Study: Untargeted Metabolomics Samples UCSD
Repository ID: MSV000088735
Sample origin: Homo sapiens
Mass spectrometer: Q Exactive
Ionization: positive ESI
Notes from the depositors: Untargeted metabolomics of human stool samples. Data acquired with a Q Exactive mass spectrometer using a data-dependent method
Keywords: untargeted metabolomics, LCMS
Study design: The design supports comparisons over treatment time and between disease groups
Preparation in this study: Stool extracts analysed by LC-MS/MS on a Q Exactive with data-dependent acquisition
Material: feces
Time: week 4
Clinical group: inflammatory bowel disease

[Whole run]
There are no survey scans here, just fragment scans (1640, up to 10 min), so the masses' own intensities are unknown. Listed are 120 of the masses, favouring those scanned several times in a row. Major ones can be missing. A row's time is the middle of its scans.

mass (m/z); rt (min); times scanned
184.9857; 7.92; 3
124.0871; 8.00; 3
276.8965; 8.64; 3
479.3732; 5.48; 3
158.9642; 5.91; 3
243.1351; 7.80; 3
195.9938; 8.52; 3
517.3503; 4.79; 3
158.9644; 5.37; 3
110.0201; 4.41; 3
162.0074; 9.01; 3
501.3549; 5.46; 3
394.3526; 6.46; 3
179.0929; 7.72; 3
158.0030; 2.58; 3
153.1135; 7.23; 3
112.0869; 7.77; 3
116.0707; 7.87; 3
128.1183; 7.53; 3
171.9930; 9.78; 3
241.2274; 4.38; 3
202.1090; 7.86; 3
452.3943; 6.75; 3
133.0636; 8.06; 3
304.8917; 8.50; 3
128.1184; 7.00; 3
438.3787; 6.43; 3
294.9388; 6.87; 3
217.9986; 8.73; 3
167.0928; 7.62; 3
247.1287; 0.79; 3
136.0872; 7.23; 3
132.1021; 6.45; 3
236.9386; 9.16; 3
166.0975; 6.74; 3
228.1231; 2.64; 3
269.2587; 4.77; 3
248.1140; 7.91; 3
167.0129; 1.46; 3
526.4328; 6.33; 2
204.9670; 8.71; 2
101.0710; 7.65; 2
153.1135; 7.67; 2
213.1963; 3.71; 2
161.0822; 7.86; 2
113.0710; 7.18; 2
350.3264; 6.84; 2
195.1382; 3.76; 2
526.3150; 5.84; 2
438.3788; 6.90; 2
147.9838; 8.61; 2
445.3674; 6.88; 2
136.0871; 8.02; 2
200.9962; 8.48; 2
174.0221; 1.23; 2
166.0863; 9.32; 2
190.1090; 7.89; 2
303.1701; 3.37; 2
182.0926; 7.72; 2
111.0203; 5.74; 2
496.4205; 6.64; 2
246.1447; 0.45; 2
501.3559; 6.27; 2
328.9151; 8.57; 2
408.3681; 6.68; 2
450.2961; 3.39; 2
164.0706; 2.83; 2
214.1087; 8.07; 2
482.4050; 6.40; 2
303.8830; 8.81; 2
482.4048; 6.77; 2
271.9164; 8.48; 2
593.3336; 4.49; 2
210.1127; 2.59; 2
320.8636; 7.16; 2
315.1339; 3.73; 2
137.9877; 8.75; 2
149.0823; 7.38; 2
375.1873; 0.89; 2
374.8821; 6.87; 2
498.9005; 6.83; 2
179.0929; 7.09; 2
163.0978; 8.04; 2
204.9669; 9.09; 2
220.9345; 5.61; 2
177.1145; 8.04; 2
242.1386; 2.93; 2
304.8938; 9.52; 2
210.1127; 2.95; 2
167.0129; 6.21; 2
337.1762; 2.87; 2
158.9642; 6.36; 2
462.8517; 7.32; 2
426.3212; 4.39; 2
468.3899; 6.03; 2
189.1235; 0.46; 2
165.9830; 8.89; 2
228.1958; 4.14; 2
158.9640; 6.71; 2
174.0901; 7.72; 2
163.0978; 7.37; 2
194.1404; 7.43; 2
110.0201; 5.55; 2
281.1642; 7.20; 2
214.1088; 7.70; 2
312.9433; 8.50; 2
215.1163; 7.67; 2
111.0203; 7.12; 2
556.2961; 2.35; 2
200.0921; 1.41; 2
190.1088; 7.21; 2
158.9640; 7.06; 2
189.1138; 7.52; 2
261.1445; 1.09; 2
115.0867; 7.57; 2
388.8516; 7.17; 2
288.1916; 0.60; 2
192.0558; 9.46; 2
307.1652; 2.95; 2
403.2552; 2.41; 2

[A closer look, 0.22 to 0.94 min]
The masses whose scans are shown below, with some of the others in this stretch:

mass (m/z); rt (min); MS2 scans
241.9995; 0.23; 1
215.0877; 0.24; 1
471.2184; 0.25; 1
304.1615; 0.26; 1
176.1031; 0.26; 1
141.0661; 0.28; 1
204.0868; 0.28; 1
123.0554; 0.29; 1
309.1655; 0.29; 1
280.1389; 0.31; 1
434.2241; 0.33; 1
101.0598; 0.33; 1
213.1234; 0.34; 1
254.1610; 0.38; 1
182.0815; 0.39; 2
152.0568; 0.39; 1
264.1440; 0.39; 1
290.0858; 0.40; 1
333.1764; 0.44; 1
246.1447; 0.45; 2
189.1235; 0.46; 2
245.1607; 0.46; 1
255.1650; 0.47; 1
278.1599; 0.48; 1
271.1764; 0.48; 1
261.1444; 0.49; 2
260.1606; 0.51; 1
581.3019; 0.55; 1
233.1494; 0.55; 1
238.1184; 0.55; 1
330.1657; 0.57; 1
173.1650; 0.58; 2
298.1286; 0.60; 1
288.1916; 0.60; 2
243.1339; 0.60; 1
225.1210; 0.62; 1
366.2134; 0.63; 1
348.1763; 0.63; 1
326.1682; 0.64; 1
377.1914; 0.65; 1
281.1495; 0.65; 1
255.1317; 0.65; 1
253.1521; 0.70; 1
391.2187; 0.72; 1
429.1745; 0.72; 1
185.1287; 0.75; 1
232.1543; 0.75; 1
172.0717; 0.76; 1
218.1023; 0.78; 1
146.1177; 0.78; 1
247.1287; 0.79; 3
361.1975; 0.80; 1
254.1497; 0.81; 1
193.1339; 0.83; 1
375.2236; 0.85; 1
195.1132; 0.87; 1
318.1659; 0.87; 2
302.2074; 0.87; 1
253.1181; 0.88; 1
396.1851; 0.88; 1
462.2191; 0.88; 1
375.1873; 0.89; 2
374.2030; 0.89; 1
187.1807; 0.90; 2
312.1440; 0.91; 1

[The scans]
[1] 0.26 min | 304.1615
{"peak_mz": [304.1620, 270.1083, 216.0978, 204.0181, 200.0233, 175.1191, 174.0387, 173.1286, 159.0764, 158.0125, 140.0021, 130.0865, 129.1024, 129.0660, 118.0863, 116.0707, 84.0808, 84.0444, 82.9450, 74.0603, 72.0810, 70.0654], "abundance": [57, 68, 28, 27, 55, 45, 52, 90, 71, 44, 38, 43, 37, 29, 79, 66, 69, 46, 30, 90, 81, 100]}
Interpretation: Losses from the precursor: C5H7NO3 to 175.1191. By mass alone: 173.1286 C8H17N2O2+, 118.0863 C5H12NO2+, 74.0603 C3H8NO+, 72.0810 C4H10N+, 70.0654 C4H8N+. Possible markers: 70.0654 (proline immonium). Ranked ion formulas (unconfirmed): C11H22N5O5+ 0.85. The first would be C11H21N5O5 as [M+H]+.

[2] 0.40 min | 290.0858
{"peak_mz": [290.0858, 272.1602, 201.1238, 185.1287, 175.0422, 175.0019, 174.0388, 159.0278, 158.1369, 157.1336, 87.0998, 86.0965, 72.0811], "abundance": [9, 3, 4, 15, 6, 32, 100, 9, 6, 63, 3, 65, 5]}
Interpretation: Likely formula C10H13N5O4 ([M+Na]+, ion C10H13N5NaO4+).

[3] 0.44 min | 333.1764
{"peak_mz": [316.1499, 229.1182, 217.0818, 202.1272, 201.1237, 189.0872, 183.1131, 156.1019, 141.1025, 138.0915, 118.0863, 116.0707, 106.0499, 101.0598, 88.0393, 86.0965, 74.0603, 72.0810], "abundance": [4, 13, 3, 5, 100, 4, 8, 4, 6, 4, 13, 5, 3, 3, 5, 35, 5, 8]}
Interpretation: Tentative composition C13H25N4O6+. Estimated probability 0.69.

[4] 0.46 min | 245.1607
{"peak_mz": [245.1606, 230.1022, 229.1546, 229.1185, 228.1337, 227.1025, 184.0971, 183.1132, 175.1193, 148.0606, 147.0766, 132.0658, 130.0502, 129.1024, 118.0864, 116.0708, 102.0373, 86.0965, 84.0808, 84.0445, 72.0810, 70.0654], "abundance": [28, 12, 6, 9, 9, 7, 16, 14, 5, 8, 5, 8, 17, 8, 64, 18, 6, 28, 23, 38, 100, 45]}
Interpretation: Likely formula C10H20N4O3 ([M+H]+, ion C10H21N4O3+). Estimated probability 0.77. Likely class: Carboxylic acids and derivatives.

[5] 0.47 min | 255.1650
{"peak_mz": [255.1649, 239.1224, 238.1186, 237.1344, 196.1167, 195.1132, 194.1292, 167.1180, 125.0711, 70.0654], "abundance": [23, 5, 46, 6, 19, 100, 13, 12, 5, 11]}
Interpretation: By mass alone: 70.0654 C4H8N+.

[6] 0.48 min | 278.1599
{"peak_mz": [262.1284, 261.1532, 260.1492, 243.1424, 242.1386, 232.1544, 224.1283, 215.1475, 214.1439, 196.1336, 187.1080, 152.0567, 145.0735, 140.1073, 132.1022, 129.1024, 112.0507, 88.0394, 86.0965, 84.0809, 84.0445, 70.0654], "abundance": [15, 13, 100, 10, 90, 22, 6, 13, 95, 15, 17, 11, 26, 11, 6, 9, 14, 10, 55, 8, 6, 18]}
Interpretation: Likely formula C12H23NO6 ([M+H]+, ion C12H24NO6+). Estimated probability 0.96.

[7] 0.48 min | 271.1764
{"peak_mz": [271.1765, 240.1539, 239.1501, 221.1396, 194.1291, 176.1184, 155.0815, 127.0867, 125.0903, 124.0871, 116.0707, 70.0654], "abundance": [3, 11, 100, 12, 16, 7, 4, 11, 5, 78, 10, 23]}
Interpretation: Losses from the precursor: CH4O to 239.1501. Likely formula C12H22N4O3 ([M+H]+, ion C12H23N4O3+). Estimated probability 0.78.

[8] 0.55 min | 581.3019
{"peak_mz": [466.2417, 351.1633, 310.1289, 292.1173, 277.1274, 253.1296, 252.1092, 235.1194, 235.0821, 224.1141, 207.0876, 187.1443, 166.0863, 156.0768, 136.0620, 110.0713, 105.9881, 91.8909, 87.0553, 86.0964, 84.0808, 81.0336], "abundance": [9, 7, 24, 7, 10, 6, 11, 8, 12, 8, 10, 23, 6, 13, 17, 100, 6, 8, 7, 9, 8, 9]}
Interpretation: By mass alone: 156.0768 C6H10N3O2+, 136.0620 C5H6N5+, 110.0713 C5H8N3+, 86.0964 C5H12N+, 81.0336 C5H5O+. Possible markers: 136.0620 (protonated adenine), 110.0713 (histidine immonium).

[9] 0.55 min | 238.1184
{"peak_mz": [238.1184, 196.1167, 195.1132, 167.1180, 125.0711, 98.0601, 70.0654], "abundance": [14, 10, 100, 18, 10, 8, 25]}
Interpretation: Ion formula C11H16N3O3+; adduct and structure open. Estimated probability 0.91.

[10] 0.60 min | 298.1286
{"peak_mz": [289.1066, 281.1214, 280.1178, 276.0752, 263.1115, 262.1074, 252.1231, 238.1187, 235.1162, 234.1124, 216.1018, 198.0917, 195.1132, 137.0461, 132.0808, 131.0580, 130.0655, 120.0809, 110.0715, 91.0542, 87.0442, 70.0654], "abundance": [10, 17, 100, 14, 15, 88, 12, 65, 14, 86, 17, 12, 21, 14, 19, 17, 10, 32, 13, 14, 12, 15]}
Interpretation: Likely formula C14H19NO6 ([M+H]+, ion C14H20NO6+). Estimated probability 0.93. Likely class: Carboxylic acids and derivatives.
Possible structures for C14H19NO6 [M+H]+ (probability):
24% O=C(O)C(Cc1ccccc1)NCC1(O)OCC(O)C1O
19% O=C(O)C(Cc1ccccc1)NCC(=O)C(O)C(O)CO
57% not listed

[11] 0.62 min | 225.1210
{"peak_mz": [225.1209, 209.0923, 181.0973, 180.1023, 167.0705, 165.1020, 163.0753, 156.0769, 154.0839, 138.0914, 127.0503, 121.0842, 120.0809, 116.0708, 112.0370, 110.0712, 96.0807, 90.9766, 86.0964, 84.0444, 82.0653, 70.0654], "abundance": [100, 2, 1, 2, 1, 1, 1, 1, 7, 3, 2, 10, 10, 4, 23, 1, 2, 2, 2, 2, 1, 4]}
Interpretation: Likely formula C9H18N2O3 ([M+Na]+, ion C9H18N2NaO3+). Estimated probability 0.96.

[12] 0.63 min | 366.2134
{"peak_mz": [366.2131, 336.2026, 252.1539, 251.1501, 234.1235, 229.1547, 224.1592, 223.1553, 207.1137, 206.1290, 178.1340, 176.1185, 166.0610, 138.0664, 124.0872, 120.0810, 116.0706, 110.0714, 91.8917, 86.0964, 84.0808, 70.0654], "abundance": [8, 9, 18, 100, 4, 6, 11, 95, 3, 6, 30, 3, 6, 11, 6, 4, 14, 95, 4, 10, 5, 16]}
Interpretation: Likely formula C17H27N5O4 ([M+H]+, ion C17H28N5O4+). Estimated probability 0.97.
Possible structures for C17H27N5O4 [M+H]+ (probability):
44% CC(C)CC(NC(=O)C(N)Cc1cnc[nH]1)C(=O)N1CCCC1C(=O)O
16% CCC(C)C(NC(=O)C(N)Cc1cnc[nH]1)C(=O)N1CCCC1C(=O)O
40% not listed

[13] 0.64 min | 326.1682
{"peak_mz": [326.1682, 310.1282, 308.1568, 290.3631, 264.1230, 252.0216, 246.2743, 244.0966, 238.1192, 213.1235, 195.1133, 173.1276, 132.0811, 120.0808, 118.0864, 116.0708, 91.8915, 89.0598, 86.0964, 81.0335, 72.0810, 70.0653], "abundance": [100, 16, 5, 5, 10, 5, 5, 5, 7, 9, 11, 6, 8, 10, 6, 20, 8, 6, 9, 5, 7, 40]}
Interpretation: Likely formula C13H25N3O5 ([M+Na]+, ion C13H25N3NaO5+). This ion alone may not settle the call. Estimated probability 0.91.

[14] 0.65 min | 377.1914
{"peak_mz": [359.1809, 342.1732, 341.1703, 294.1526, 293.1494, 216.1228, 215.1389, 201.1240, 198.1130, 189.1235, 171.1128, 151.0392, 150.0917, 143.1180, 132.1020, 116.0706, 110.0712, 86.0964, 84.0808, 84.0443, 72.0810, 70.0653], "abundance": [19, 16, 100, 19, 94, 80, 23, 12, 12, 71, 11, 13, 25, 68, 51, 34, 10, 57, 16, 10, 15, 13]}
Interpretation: Likely formula C16H28N2O8 ([M+H]+, ion C16H29N2O8+). Estimated probability 0.71.

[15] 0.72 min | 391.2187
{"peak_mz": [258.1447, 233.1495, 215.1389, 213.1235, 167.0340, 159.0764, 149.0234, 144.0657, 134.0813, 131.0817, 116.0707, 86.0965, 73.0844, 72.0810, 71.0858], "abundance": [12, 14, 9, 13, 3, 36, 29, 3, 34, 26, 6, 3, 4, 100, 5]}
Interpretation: Likely formula C16H30N4O7 ([M+H]+, ion C16H31N4O7+). Estimated probability 0.98.

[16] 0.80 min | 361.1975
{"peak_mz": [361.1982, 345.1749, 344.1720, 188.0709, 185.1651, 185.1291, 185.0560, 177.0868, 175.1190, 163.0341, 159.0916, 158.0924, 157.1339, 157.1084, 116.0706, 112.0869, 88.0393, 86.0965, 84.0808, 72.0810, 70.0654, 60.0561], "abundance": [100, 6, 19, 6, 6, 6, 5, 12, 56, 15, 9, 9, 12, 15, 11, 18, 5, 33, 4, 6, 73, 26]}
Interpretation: Likely formula C17H24N6O3 ([M+H]+, ion C17H25N6O3+). Estimated probability 0.95.
Possible structures for C17H24N6O3 [M+H]+ (probability):
24% N=C(N)NCCCC(N)C(=O)NC(Cc1c[nH]c2ccccc12)C(=O)O
76% not listed

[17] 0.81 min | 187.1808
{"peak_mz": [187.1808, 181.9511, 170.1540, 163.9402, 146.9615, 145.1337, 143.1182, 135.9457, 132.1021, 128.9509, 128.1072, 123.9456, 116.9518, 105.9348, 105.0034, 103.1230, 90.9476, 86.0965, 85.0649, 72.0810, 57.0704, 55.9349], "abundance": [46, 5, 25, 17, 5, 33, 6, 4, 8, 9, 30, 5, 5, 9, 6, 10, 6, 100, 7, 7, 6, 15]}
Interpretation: Likely formula C10H22N2O ([M+H]+, ion C10H23N2O+). Estimated probability 0.96.

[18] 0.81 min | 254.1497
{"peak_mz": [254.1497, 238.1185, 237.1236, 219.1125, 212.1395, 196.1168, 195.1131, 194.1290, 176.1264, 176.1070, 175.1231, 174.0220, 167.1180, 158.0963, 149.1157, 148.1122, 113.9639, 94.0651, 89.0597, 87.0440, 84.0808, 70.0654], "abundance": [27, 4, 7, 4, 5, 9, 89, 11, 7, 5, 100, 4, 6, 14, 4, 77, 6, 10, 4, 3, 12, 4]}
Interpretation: Tentative composition C12H20N3O3+. Estimated probability 0.72.

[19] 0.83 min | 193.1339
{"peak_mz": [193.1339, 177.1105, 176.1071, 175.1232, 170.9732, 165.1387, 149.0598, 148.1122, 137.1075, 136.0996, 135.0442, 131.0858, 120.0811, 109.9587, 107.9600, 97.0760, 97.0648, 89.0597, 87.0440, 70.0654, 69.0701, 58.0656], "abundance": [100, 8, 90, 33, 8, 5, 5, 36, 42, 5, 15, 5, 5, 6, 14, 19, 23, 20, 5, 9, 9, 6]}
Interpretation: Tentative composition C11H17N2O+. Estimated probability 0.53.

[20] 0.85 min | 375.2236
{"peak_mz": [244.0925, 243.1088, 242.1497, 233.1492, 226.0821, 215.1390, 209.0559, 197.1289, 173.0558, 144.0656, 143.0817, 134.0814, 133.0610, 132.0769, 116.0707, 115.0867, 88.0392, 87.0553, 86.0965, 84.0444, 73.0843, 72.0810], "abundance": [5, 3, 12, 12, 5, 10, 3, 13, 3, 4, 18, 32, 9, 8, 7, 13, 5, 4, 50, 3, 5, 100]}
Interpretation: Tentative composition C16H31N4O6+. Estimated probability 0.69.

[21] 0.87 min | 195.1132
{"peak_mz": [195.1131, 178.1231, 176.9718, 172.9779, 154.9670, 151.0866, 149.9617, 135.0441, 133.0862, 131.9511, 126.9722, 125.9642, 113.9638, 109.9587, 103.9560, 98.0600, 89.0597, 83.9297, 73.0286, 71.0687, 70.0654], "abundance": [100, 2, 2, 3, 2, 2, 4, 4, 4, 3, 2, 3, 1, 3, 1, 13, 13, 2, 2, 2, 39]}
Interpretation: Likely formula C10H14N2O2 ([M+H]+, ion C10H15N2O2+). Estimated probability 0.93.
Possible structures for C10H14N2O2 [M+H]+ (probability):
50% O=C1C2CCCN2C(=O)C2CCCN12
4% C=CCC1NC(=O)C2CCCN2C1=O
3% O=C1NC2(CCC2)C(=O)N2CCCC12
43% not listed

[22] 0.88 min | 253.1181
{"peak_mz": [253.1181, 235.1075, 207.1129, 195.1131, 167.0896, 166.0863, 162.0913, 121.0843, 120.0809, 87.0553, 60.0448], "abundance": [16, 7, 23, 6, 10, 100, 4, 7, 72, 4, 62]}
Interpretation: Neutral formula C12H16N2O4 ([M+H]+); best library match Ser-phe, SMILES NC(CO)C(=O)NC(Cc1ccccc1)C(=O)O.

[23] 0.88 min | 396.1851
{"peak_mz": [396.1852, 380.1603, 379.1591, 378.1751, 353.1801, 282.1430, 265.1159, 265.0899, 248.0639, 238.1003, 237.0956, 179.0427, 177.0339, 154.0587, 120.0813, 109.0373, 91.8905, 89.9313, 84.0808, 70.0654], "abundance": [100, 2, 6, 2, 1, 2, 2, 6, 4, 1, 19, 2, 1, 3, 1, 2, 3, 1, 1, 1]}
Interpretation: Likely formula C15H27N5O6 ([M+Na]+, ion C15H27N5NaO6+). Estimated probability 0.98.

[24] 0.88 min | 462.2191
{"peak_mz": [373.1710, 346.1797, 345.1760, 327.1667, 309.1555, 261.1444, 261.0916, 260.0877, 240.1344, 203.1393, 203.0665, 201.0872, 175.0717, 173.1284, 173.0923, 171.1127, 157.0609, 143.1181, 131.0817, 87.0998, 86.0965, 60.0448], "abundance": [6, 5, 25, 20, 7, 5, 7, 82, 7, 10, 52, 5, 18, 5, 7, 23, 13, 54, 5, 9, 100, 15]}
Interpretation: Likely formula C18H31N5O9 ([M+H]+, ion C18H32N5O9+). Estimated probability 0.99.

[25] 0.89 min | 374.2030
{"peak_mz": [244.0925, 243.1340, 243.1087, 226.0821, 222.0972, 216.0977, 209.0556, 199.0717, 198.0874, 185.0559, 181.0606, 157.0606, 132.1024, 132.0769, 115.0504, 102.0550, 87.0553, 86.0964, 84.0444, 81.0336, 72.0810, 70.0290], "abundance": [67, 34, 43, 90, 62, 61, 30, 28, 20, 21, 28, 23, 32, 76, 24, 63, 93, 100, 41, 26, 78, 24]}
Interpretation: Comes out with scan 23, and the two masses fit one molecule, C15H27N5O6, as [M+Na]+ there and [M+H]+ here. The ion is then C15H28N5O6+.

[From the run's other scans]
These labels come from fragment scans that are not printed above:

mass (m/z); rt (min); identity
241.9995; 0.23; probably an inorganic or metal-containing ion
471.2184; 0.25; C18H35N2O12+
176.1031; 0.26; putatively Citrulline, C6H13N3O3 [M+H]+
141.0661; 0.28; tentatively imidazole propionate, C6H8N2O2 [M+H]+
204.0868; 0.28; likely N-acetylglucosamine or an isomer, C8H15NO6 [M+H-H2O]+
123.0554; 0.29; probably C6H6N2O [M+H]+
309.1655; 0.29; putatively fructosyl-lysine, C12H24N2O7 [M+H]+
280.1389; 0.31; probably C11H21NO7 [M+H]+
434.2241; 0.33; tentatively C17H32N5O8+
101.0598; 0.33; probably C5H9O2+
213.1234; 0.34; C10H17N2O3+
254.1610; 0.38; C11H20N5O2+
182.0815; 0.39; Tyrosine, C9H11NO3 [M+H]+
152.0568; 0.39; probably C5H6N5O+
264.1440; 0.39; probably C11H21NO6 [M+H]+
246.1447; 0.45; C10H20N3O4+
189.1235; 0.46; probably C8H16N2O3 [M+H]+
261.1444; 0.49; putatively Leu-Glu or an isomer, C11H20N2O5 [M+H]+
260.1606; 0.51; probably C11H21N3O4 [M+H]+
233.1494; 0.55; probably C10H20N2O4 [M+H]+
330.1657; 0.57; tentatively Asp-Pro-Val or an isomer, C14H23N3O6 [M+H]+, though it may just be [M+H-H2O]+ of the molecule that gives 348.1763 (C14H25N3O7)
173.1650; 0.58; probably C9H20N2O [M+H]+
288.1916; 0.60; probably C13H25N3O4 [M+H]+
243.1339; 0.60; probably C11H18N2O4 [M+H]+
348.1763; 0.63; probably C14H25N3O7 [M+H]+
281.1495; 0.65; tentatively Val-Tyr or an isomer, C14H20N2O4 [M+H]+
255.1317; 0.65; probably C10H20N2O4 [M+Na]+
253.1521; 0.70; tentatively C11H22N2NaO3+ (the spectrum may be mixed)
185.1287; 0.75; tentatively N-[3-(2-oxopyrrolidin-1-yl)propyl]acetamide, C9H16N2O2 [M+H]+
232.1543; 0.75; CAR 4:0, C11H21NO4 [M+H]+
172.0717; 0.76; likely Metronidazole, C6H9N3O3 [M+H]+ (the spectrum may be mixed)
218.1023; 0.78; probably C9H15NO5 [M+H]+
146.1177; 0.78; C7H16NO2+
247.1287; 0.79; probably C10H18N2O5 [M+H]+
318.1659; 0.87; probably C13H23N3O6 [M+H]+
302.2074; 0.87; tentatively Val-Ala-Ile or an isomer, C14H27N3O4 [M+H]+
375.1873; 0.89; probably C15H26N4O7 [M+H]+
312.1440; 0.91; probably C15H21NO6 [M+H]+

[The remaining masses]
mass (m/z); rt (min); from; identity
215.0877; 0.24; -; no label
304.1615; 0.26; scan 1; no label
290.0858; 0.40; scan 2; probably C10H13N5O4 [M+Na]+
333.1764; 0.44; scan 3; tentatively C13H25N4O6+
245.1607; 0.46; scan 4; probably C10H20N4O3 [M+H]+
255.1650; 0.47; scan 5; no label
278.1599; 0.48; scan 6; probably C12H23NO6 [M+H]+
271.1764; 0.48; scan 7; probably C12H22N4O3 [M+H]+
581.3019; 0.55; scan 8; no label
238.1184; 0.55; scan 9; C11H16N3O3+
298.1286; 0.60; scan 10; probably C14H19NO6 [M+H]+
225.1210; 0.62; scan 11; probably C9H18N2O3 [M+Na]+
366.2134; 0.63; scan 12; probably C17H27N5O4 [M+H]+
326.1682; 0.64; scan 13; probably C13H25N3O5 [M+Na]+
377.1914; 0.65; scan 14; probably C16H28N2O8 [M+H]+
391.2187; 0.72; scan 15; probably C16H30N4O7 [M+H]+
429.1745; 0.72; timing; probably [M+K]+ of the molecule that gives 391.2187 (C16H30N4O7)
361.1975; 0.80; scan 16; probably C17H24N6O3 [M+H]+
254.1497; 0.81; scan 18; tentatively C12H20N3O3+
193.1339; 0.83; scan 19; tentatively C11H17N2O+
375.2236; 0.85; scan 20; tentatively C16H31N4O6+
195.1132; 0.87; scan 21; probably C10H14N2O2 [M+H]+
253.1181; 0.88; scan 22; putatively Ser-phe, C12H16N2O4 [M+H]+
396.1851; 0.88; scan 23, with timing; probably [M+Na]+ of the molecule that gives 374.2030 (C15H27N5O6)
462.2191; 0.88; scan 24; probably C18H31N5O9 [M+H]+
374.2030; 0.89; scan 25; probably C15H27N5O6 [M+H]+
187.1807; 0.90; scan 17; probably C10H22N2O [M+H]+

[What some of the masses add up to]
- At 0.72 min, 2 masses probably come from one molecule, C16H30N4O7: 391.2187 [M+H]+ and 429.1745 [M+K]+.
- At 0.89 min, 2 masses probably come from one molecule, C15H27N5O6: 374.2030 [M+H]+ and 396.1851 [M+Na]+.